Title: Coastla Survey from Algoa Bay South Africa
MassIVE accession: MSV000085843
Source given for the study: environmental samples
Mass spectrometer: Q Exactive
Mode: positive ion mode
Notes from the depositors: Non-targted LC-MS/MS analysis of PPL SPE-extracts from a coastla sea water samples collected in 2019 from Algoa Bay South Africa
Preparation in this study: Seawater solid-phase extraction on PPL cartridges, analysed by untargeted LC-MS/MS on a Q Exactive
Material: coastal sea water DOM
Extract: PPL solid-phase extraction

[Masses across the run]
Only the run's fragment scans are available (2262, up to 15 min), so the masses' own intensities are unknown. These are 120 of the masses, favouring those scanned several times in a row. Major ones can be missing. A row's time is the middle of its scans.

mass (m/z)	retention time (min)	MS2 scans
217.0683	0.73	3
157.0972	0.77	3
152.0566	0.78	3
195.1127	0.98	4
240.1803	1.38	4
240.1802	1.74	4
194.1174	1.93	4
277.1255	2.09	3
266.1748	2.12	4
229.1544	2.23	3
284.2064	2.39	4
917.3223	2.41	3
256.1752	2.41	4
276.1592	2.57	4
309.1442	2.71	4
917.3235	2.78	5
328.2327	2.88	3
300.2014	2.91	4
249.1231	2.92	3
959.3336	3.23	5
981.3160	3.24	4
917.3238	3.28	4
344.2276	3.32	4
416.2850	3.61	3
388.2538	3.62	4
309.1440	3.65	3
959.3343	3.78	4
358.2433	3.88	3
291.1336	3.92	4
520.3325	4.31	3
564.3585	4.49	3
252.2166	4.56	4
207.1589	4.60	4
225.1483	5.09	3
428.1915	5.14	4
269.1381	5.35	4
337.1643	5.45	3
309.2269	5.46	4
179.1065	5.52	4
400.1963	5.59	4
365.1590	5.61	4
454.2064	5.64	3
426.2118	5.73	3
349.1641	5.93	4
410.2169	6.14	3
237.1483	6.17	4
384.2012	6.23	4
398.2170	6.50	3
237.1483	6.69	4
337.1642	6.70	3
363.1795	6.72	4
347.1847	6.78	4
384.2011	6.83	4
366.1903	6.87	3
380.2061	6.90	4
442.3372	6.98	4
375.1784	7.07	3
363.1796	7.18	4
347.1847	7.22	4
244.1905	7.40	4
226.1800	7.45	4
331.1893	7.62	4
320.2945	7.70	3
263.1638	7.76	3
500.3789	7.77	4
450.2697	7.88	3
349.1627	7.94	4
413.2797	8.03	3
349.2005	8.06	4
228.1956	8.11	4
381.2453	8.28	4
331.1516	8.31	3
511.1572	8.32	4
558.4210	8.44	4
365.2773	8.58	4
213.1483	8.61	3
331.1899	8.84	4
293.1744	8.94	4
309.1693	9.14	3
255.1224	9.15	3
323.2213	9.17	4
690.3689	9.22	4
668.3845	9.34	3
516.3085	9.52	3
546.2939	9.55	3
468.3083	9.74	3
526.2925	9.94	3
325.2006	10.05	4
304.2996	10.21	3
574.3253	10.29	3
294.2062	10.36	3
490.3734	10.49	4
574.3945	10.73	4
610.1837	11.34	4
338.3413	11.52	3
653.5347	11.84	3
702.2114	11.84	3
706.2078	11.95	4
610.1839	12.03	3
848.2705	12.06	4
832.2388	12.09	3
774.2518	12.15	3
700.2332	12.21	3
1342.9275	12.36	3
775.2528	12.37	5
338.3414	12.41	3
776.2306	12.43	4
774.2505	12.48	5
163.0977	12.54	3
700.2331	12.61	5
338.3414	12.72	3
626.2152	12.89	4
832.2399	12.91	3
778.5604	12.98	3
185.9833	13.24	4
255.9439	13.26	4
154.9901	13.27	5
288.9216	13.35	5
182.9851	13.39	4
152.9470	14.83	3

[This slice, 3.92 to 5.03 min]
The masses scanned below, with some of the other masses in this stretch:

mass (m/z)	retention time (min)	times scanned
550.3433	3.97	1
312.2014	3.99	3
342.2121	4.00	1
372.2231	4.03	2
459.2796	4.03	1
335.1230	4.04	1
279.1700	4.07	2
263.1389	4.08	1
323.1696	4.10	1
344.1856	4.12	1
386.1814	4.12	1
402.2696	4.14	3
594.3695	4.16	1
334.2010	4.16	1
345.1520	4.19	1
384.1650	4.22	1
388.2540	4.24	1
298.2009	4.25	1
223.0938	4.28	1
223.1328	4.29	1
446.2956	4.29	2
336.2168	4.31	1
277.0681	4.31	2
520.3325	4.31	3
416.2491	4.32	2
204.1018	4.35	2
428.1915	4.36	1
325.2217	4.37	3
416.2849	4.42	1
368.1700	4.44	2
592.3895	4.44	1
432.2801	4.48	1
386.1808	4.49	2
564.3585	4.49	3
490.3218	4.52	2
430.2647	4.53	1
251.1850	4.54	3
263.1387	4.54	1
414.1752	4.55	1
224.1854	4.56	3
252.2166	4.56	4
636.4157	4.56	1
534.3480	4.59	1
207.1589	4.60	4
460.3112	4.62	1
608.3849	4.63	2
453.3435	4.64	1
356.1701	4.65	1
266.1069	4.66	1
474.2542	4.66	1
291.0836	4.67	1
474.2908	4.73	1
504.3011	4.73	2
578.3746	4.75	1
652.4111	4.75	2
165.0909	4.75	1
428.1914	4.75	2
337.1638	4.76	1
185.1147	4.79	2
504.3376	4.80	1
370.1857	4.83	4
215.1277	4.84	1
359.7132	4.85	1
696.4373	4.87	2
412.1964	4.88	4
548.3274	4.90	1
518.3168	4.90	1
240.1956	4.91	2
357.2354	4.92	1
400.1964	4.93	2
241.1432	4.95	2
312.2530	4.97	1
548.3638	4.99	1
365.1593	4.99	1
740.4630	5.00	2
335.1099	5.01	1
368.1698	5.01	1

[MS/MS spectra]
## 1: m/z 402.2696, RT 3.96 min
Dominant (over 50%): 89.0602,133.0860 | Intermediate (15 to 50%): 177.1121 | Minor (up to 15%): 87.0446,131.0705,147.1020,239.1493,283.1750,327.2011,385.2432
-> C17H40NO9+; most likely C17H36O9 as [M+NH4]+. No structure assigned. Likely class: Organooxygen compounds.
Assigned peaks: 385.2432 C17H37O9+ (loss of NH3); 327.2011 C14H31O8+ (loss of C3H9NO); 177.1121 C8H17O4+; 133.0860 C6H13O3+; 131.0705 C6H11O3+; 89.0602 C4H9O2+; 87.0446 C4H7O2+

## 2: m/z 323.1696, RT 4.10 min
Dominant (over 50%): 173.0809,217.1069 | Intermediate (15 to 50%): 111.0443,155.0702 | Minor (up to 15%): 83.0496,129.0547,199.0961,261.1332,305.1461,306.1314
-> Ion formula C14H27O8+; adduct and structure open.
Assigned peaks: 261.1332 C12H21O6+ (loss of C2H6O2); 217.1069 C10H17O5+; 173.0809 C8H13O4+; 155.0702 C8H11O3+; 129.0547 C6H9O3+; 111.0443 C6H7O2+; 83.0496 C5H7O+

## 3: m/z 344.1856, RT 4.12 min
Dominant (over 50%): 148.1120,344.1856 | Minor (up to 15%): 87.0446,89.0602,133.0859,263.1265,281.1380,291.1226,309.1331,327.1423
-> Best ion formula, uncertain: C20H26NO4+.
Assigned peaks: 344.1856 precursor; 148.1120 C10H14N+; 87.0446 C4H7O2+

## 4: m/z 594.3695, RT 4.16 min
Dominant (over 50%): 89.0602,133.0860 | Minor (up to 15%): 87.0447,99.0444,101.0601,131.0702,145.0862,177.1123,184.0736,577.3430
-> C25H56NO14+; most likely C25H52O14 as [M+NH4]+. No structure assigned.
Chance of each structure for C25H52O14 [M+NH4]+: OCCOCCOCCOCCOCCOCCOCC(O)COCCOCCOCCOCCOCCO (in silico) (0.07); OCCOCCOCCOCCOCCOCCOCCOCCOCCOCCOCCOCC(O)CO (in silico) (0.05); COC(O)COCCOCCOCCOCCOCCOCCOCCOCCOCCOCCOCCO (0.04); OCCOCCOCCOCCOCCOCCOCCOCC(O)COCCOCCOCCOCCO (in silico) (0.03); other (0.81)
Assigned peaks: 577.3430 C25H53O14+ (loss of NH3); 177.1123 C8H17O4+; 145.0862 C7H13O3+; 133.0860 C6H13O3+; 131.0702 C6H11O3+; 101.0601 C5H9O2+; 89.0602 C4H9O2+; 87.0447 C4H7O2+

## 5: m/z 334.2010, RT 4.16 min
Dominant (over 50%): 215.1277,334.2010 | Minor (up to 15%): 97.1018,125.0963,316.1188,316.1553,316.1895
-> Ion formula C19H28NO4+; adduct and structure open.
Assigned peaks: 334.2010 precursor; 215.1277 C11H19O4+; 125.0963 C8H13O+; 97.1018 C7H13+

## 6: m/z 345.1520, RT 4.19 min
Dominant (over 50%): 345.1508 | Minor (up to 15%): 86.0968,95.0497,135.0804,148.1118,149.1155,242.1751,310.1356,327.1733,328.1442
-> Low-mass fragments fit 135.0804 C9H11O+, 95.0497 C6H7O+, 86.0968 C5H12N+. Formula: undetermined. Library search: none.

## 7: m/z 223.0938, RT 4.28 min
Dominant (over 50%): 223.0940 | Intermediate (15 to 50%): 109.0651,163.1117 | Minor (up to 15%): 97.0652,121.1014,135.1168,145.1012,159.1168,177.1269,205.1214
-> C10H16NaO4+; most likely C10H16O4 as [M+Na]+. No structure assigned.
Assigned peaks: 223.0940 precursor; 121.1014 C9H13+; 109.0651 C7H9O+; 97.0652 C6H9O+

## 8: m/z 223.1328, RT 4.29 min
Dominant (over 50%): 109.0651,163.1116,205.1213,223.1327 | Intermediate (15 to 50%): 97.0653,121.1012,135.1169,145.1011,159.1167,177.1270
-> Ion formula C13H19O3+; adduct and structure open.
Assigned peaks: 223.1327 precursor; 177.1270 C12H17O+ (loss of CH2O2); 163.1116 C11H15O+ (loss of C2H4O2); 159.1167 C12H15+ (loss of CH2O2 + H2O); 145.1011 C11H13+ (loss of C2H6O3); 135.1169 C10H15+ (loss of C3H4O3); 121.1012 C9H13+; 109.0651 C7H9O+; 97.0653 C6H9O+

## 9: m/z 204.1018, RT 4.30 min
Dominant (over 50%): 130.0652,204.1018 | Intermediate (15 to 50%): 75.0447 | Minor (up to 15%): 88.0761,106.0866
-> Ion formula C12H14NO2+; adduct and structure open.
Assigned peaks: 204.1018 precursor; 130.0652 C9H8N+ (loss of C3H6O2); 75.0447 C3H7O2+

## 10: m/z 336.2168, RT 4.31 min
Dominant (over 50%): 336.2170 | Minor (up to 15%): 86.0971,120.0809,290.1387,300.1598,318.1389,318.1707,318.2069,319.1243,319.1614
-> Ion formula C19H30NO4+; adduct and structure open.
Assigned peaks: 336.2170 precursor; 318.2069 C19H28NO3+ (loss of H2O); 120.0809 C8H10N+; 86.0971 C5H12N+

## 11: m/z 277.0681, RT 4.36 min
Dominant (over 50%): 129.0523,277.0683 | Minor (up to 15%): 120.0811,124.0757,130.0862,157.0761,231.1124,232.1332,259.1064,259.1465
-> C12H14NaO6+; most likely C12H14O6 as [M+Na]+. No structure assigned. Likely class: Benzene and substituted derivatives.
Chance of each structure for C12H14O6 [M+Na]+: 2-[2-(2-hydroxyethoxy)ethoxycarbonyl]benzoic acid, O=C(O)c1ccccc1C(=O)OCCOCCO (0.51); other (0.49)
Assigned peaks: 277.0683 precursor; 129.0523 C4H10NaO3+

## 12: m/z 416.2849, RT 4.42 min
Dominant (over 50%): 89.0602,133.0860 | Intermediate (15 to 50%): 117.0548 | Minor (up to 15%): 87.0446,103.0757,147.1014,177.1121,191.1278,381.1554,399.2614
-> C18H42NO9+; most likely C18H38O9 as [M+NH4]+. No structure assigned. Likely class: Organooxygen compounds.
Assigned peaks: 399.2614 C18H39O9+ (loss of NH3); 191.1278 C9H19O4+; 177.1121 C8H17O4+; 147.1014 C7H15O3+; 133.0860 C6H13O3+; 117.0548 C5H9O3+; 103.0757 C5H11O2+; 89.0602 C4H9O2+; 87.0446 C4H7O2+

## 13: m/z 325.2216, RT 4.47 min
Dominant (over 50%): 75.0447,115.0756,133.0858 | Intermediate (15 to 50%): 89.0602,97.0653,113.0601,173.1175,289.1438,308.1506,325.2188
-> C15H33O7+; most likely C15H32O7 as [M+H]+. No structure assigned.
Assigned peaks: 173.1175 C9H17O3+; 133.0858 C6H13O3+; 115.0756 C6H11O2+; 113.0601 C6H9O2+; 97.0653 C6H9O+; 89.0602 C4H9O2+; 75.0447 C3H7O2+

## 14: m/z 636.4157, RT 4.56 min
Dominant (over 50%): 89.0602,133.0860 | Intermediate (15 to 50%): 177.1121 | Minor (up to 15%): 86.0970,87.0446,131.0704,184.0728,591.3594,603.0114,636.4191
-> C28H62NO14+; most likely C28H58O14 as [M+NH4]+. No structure assigned.
Chance of each structure for C28H58O14 [M+NH4]+: CCOCCOCCOCCOCCOCCOCCOCCOCCOCCOCCOCCOCCOCCO (0.19); OCCOCCOCCOCCOCCOCCOCCCCOCCOCCOCCOCCOCCOCCO (in silico) (0.13); other (0.68)
Assigned peaks: 636.4191 precursor; 591.3594 C26H55O14+ (loss of C2H7N); 177.1121 C8H17O4+; 133.0860 C6H13O3+; 89.0602 C4H9O2+; 87.0446 C4H7O2+

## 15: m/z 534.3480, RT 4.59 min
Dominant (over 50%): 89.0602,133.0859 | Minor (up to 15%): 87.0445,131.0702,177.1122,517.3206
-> C23H52NO12+; most likely C23H48O12 as [M+NH4]+. No structure assigned. Likely class: Organooxygen compounds.
Assigned peaks: 177.1122 C8H17O4+; 133.0859 C6H13O3+; 131.0702 C6H11O3+; 89.0602 C4H9O2+; 87.0445 C4H7O2+

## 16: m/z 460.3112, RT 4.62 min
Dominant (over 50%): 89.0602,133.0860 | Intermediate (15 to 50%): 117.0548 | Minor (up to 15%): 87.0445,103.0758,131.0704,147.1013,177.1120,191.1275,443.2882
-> C20H46NO10+; most likely C20H42O10 as [M+NH4]+. No structure assigned.
Chance of each structure for C20H42O10 [M+NH4]+: CC(O)COC(C)COCCOCCOCCOCCOCCOCCOCCO (in silico) (0.09); CC(CO)OCC(C)OCCOCCOCCOCCOCCOCCOCCO (in silico) (0.06); other (0.85)
Assigned peaks: 191.1275 C9H19O4+; 177.1120 C8H17O4+; 147.1013 C7H15O3+; 133.0860 C6H13O3+; 131.0704 C6H11O3+; 117.0548 C5H9O3+; 103.0758 C5H11O2+; 89.0602 C4H9O2+; 87.0445 C4H7O2+

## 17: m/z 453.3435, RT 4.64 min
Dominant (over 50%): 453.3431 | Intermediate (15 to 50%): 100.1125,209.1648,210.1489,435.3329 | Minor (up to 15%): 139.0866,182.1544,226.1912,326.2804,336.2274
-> Ion formula C24H45N4O4+; adduct and structure open.
Assigned peaks: 453.3431 precursor; 435.3329 C24H43N4O3+ (loss of H2O); 326.2804 C18H36N3O2+; 226.1912 C12H24N3O+; 210.1489 C12H20NO2+; 209.1648 C12H21N2O+; 182.1544 C11H20NO+; 139.0866 C7H11N2O+; 100.1125 C6H14N+

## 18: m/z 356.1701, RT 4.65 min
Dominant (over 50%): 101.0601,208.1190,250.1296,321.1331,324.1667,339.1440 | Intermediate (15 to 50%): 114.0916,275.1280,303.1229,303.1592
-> Ion formula C17H26NO7+; adduct and structure open.
Assigned peaks: 339.1440 C17H23O7+ (loss of NH3); 321.1331 C17H21O6+ (loss of H2O + NH3); 303.1229 C17H19O5+ (loss of 2 H2O + NH3); 275.1280 C16H19O4+; 250.1296 C10H20NO6+; 208.1190 C8H18NO5+; 101.0601 C5H9O2+

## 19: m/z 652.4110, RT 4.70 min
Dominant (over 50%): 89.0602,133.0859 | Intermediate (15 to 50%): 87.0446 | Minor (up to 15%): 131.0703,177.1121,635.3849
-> Level 3: C28H58O15 | [M+NH4]+ | HO-PEG14-OH or isomer | C(COCCOCCOCCOCCOCCOCCO)OCCOCCOCCOCCOCCOCCOCCO.
Assigned peaks: 635.3849 C28H59O15+ (loss of NH3); 177.1121 C8H17O4+; 133.0859 C6H13O3+; 131.0703 C6H11O3+; 89.0602 C4H9O2+; 87.0446 C4H7O2+

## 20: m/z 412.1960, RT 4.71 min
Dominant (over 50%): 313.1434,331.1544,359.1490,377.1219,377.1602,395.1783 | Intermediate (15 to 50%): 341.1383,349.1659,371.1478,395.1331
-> C20H30NO8+; most likely C20H26O8 as [M+NH4]+. No structure assigned.
Assigned peaks: 377.1602 C20H25O7+ (loss of H2O + NH3); 359.1490 C20H23O6+ (loss of 2 H2O + NH3); 349.1659 C19H25O6+ (loss of CH5NO2); 341.1383 C20H21O5+; 331.1544 C19H23O5+; 313.1434 C19H21O4+

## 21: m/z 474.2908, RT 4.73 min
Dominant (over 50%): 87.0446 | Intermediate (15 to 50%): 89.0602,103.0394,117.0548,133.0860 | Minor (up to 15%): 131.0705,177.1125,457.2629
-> C20H44NO11+; most likely C20H40O11 as [M+NH4]+. No structure assigned.
Chance of each structure for C20H40O11 [M+NH4]+: CC(=O)OCCOCCOCCOCCOCCOCCOCCOCCOCCO (in silico) (0.23); other (0.77)
Assigned peaks: 133.0860 C6H13O3+; 117.0548 C5H9O3+; 103.0394 C4H7O3+; 89.0602 C4H9O2+; 87.0446 C4H7O2+

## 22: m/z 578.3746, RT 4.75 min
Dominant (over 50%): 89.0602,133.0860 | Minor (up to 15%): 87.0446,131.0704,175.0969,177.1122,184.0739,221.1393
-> C25H56NO13+; most likely C25H52O13 as [M+NH4]+. No structure assigned. Likely class: Organooxygen compounds.
Assigned peaks: 177.1122 C8H17O4+; 133.0860 C6H13O3+; 131.0704 C6H11O3+; 89.0602 C4H9O2+; 87.0446 C4H7O2+

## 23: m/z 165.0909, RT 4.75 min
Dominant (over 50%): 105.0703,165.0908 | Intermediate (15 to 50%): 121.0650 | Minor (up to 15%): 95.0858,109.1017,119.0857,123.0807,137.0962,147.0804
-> Ion formula C10H13O2+; adduct and structure open.
Assigned peaks: 165.0908 precursor; 147.0804 C10H11O+ (loss of H2O); 137.0962 C9H13O+ (loss of CO); 123.0807 C8H11O+ (loss of C2H2O); 121.0650 C8H9O+ (loss of C2H4O); 119.0857 C9H11+ (loss of CH2O2); 105.0703 C8H9+ (loss of C2H4O2)

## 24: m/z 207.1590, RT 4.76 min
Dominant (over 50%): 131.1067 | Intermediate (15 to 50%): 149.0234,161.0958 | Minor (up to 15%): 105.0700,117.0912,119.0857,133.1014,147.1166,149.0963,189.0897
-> C10H23O4+; most likely C10H22O4 as [M+H]+. No structure assigned.
Assigned peaks: 131.1067 C7H15O2+ (loss of C3H8O2); 119.0857 C9H11+; 117.0912 C6H13O2+ (loss of C4H10O2); 105.0700 C8H9+

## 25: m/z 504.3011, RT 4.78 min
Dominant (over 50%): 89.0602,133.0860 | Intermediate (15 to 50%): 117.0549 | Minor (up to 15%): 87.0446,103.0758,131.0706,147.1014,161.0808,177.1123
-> C21H46NO12+; most likely C21H42O12 as [M+NH4]+. No structure assigned.
Chance of each structure for C21H42O12 [M+NH4]+: O=C(O)CCOCCOCCOCCOCCOCCOCCOCCOCCOCCO (0.14); COC(=O)COCCOCCOCCOCCOCCOCCOCCOCCOCCO (0.07); other (0.79)
Assigned peaks: 177.1123 C8H17O4+; 161.0808 C7H13O4+; 147.1014 C7H15O3+; 133.0860 C6H13O3+; 117.0549 C5H9O3+; 103.0758 C5H11O2+; 89.0602 C4H9O2+; 87.0446 C4H7O2+

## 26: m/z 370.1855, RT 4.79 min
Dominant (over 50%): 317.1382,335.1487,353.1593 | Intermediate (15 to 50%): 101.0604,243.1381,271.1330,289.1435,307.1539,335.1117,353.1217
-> Ion formula C18H28NO7+; adduct and structure open.
Assigned peaks: 353.1593 C18H25O7+ (loss of NH3); 335.1487 C18H23O6+ (loss of H2O + NH3); 317.1382 C18H21O5+ (loss of 2 H2O + NH3); 307.1539 C17H23O5+ (loss of CH5NO2); 289.1435 C17H21O4+; 271.1330 C17H19O3+; 243.1381 C16H19O2+; 101.0604 C5H9O2+

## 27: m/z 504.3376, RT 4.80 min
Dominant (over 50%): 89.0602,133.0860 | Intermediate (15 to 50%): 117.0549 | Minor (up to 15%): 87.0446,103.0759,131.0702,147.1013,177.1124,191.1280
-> C22H50NO11+; most likely C22H46O11 as [M+NH4]+. No structure assigned.
Chance of each structure for C22H46O11 [M+NH4]+: CC(O)COC(C)COCCOCCOCCOCCOCCOCCOCCOCCO (in silico) (0.09); CC(CO)OCC(C)OCCOCCOCCOCCOCCOCCOCCOCCO (in silico) (0.05); other (0.86)
Assigned peaks: 177.1124 C8H17O4+; 147.1013 C7H15O3+; 133.0860 C6H13O3+; 131.0702 C6H11O3+; 117.0549 C5H9O3+; 103.0759 C5H11O2+; 89.0602 C4H9O2+; 87.0446 C4H7O2+

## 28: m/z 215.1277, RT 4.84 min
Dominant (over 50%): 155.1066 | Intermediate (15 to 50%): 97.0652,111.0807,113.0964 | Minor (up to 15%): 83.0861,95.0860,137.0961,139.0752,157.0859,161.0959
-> Ion formula C11H19O4+; adduct and structure open.
Assigned peaks: 161.0959 C11H13O+ (loss of 3 H2O); 157.0859 C8H13O3+ (loss of C3H6O); 155.1066 C9H15O2+ (loss of C2H4O2); 139.0752 C8H11O2+ (loss of C3H8O2); 137.0961 C9H13O+ (loss of C2H6O3); 113.0964 C7H13O+; 111.0807 C7H11O+; 97.0652 C6H9O+; 95.0860 C7H11+; 83.0861 C6H11+

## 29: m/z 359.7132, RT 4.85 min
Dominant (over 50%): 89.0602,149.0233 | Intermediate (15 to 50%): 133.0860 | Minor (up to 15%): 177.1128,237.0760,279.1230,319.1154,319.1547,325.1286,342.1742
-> Low-mass fragments fit 133.0860 C6H13O3+, 89.0602 C4H9O2+. Formula: undetermined. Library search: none.

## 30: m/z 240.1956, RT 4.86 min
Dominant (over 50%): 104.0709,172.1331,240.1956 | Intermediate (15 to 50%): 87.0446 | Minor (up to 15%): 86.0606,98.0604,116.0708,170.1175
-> Ion formula C14H26NO2+; adduct and structure open.
Assigned peaks: 240.1956 precursor; 172.1331 C9H18NO2+ (loss of C5H8); 170.1175 C9H16NO2+ (loss of C5H10); 116.0708 C5H10NO2+; 104.0709 C4H10NO2+; 98.0604 C5H8NO+; 87.0446 C4H7O2+; 86.0606 C4H8NO+

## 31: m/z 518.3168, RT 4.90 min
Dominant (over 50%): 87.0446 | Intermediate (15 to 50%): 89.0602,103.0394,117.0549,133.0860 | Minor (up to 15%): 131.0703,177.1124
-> C22H48NO12+; most likely C22H44O12 as [M+NH4]+. No structure assigned.
Chance of each structure for C22H44O12 [M+NH4]+: COC(=O)CCOCCOCCOCCOCCOCCOCCOCCOCCOCCO (0.25); COCCOCCOCCOCCOCCOCCOCCOCCOCCOCC(=O)OC (0.07); CCOC(=O)COCCOCCOCCOCCOCCOCCOCCOCCOCCO (in silico) (0.04); other (0.64)
Assigned peaks: 177.1124 C8H17O4+; 133.0860 C6H13O3+; 131.0703 C6H11O3+; 117.0549 C5H9O3+; 103.0394 C4H7O3+; 89.0602 C4H9O2+; 87.0446 C4H7O2+

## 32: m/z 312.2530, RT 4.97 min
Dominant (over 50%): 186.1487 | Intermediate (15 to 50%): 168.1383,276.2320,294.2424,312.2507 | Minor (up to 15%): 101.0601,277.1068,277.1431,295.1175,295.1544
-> C18H34NO3+; most likely C18H33NO3 as [M+H]+. No structure assigned.
Assigned peaks: 312.2507 precursor; 276.2320 C18H30NO+ (loss of 2 H2O); 186.1487 C10H20NO2+; 168.1383 C10H18NO+; 101.0601 C5H9O2+

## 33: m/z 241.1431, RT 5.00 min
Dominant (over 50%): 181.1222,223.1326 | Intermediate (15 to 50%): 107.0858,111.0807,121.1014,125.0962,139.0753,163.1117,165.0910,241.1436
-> C13H21O4+; most likely C13H20O4 as [M+H]+. No structure assigned.
Assigned peaks: 241.1436 precursor; 223.1326 C13H19O3+ (loss of H2O); 181.1222 C11H17O2+ (loss of C2H4O2); 165.0910 C10H13O2+ (loss of C3H8O2); 163.1117 C11H15O+ (loss of C2H6O3); 139.0753 C8H11O2+; 125.0962 C8H13O+; 121.1014 C9H13+; 111.0807 C7H11O+; 107.0858 C8H11+

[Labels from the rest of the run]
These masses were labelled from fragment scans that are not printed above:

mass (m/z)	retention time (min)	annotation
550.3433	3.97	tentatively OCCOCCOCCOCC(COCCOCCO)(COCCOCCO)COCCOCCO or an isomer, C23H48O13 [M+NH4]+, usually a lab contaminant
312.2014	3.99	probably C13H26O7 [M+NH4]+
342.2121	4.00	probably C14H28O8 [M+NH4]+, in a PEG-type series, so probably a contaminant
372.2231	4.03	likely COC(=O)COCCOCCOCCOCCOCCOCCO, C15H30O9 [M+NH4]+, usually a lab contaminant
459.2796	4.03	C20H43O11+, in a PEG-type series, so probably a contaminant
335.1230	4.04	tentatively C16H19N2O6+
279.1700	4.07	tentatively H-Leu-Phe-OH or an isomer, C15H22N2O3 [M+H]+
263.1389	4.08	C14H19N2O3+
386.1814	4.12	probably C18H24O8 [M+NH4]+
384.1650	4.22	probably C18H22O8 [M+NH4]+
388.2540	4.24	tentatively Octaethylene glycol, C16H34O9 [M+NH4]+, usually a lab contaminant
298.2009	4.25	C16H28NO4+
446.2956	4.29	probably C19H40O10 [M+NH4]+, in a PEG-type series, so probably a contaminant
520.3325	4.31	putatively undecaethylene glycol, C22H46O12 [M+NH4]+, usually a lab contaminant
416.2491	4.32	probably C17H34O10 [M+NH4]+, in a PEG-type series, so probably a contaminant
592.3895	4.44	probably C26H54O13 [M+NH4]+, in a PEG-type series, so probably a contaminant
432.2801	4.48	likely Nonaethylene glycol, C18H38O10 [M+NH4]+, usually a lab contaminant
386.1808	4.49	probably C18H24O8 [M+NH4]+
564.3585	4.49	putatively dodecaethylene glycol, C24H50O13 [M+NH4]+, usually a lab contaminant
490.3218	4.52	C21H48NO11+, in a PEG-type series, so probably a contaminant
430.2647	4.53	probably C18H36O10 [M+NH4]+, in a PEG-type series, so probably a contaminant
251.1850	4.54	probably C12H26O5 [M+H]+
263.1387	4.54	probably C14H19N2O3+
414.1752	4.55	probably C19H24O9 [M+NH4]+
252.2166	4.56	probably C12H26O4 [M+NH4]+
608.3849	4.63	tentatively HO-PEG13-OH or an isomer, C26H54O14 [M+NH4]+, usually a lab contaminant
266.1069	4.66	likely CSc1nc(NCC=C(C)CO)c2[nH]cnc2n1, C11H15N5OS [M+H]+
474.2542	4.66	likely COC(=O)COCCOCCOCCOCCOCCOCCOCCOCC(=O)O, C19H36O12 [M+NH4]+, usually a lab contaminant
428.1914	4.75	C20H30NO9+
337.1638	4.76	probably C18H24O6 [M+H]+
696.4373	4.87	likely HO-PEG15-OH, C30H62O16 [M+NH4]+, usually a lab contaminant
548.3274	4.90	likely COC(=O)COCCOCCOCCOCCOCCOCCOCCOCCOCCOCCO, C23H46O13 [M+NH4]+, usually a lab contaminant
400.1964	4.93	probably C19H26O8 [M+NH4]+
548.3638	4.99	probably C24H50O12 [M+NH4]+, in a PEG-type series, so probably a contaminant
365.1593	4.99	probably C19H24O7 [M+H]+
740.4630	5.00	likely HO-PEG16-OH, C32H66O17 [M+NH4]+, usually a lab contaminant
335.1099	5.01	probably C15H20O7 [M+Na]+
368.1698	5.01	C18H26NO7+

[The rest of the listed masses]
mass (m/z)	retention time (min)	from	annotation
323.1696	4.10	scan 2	C14H27O8+
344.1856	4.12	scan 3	tentatively C20H26NO4+
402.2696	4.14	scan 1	probably C17H36O9 [M+NH4]+, in a PEG-type series, so probably a contaminant
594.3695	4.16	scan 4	probably C25H52O14 [M+NH4]+, in a PEG-type series, so probably a contaminant
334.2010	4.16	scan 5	C19H28NO4+
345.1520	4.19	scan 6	unlabelled
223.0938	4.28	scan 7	probably C10H16O4 [M+Na]+
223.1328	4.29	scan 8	C13H19O3+
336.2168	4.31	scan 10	C19H30NO4+
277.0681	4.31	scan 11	probably C12H14O6 [M+Na]+
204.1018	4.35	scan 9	C12H14NO2+
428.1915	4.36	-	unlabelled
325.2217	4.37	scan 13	probably C15H32O7 [M+H]+
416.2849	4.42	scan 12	probably C18H38O9 [M+NH4]+, in a PEG-type series, so probably a contaminant
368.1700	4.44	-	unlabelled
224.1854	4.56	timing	probably [M+NH4]+ of the molecule that gives 207.1589 (C10H22O4)
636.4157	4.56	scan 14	probably C28H58O14 [M+NH4]+, in a PEG-type series, so probably a contaminant
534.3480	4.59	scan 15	probably C23H48O12 [M+NH4]+, in a PEG-type series, so probably a contaminant
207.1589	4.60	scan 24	probably C10H22O4 [M+H]+
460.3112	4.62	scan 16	probably C20H42O10 [M+NH4]+, in a PEG-type series, so probably a contaminant
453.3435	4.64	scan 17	C24H45N4O4+
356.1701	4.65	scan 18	C17H26NO7+
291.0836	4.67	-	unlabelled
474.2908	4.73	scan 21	probably C20H40O11 [M+NH4]+, in a PEG-type series, so probably a contaminant
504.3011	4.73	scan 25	probably C21H42O12 [M+NH4]+, in a PEG-type series, so probably a contaminant
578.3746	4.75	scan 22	probably C25H52O13 [M+NH4]+, in a PEG-type series, so probably a contaminant
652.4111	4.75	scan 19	tentatively HO-PEG14-OH or an isomer, C28H58O15 [M+NH4]+, usually a lab contaminant
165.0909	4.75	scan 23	C10H13O2+
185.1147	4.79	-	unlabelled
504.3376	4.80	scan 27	probably C22H46O11 [M+NH4]+, in a PEG-type series, so probably a contaminant
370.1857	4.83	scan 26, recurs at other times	C18H28NO7+ (perhaps background, or a peak's tail)
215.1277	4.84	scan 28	C11H19O4+
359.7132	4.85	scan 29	unlabelled
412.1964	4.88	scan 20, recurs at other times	probably C20H26O8 [M+NH4]+ (perhaps background, or a peak's tail)
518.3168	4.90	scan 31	probably C22H44O12 [M+NH4]+, in a PEG-type series, so probably a contaminant
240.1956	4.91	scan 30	C14H26NO2+
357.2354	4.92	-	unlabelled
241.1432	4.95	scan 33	probably C13H20O4 [M+H]+
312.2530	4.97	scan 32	probably C18H33NO3 [M+H]+

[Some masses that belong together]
- At 4.60 min, 2 masses probably come from one molecule, C10H22O4: 207.1589 [M+H]+ and 224.1854 [M+NH4]+.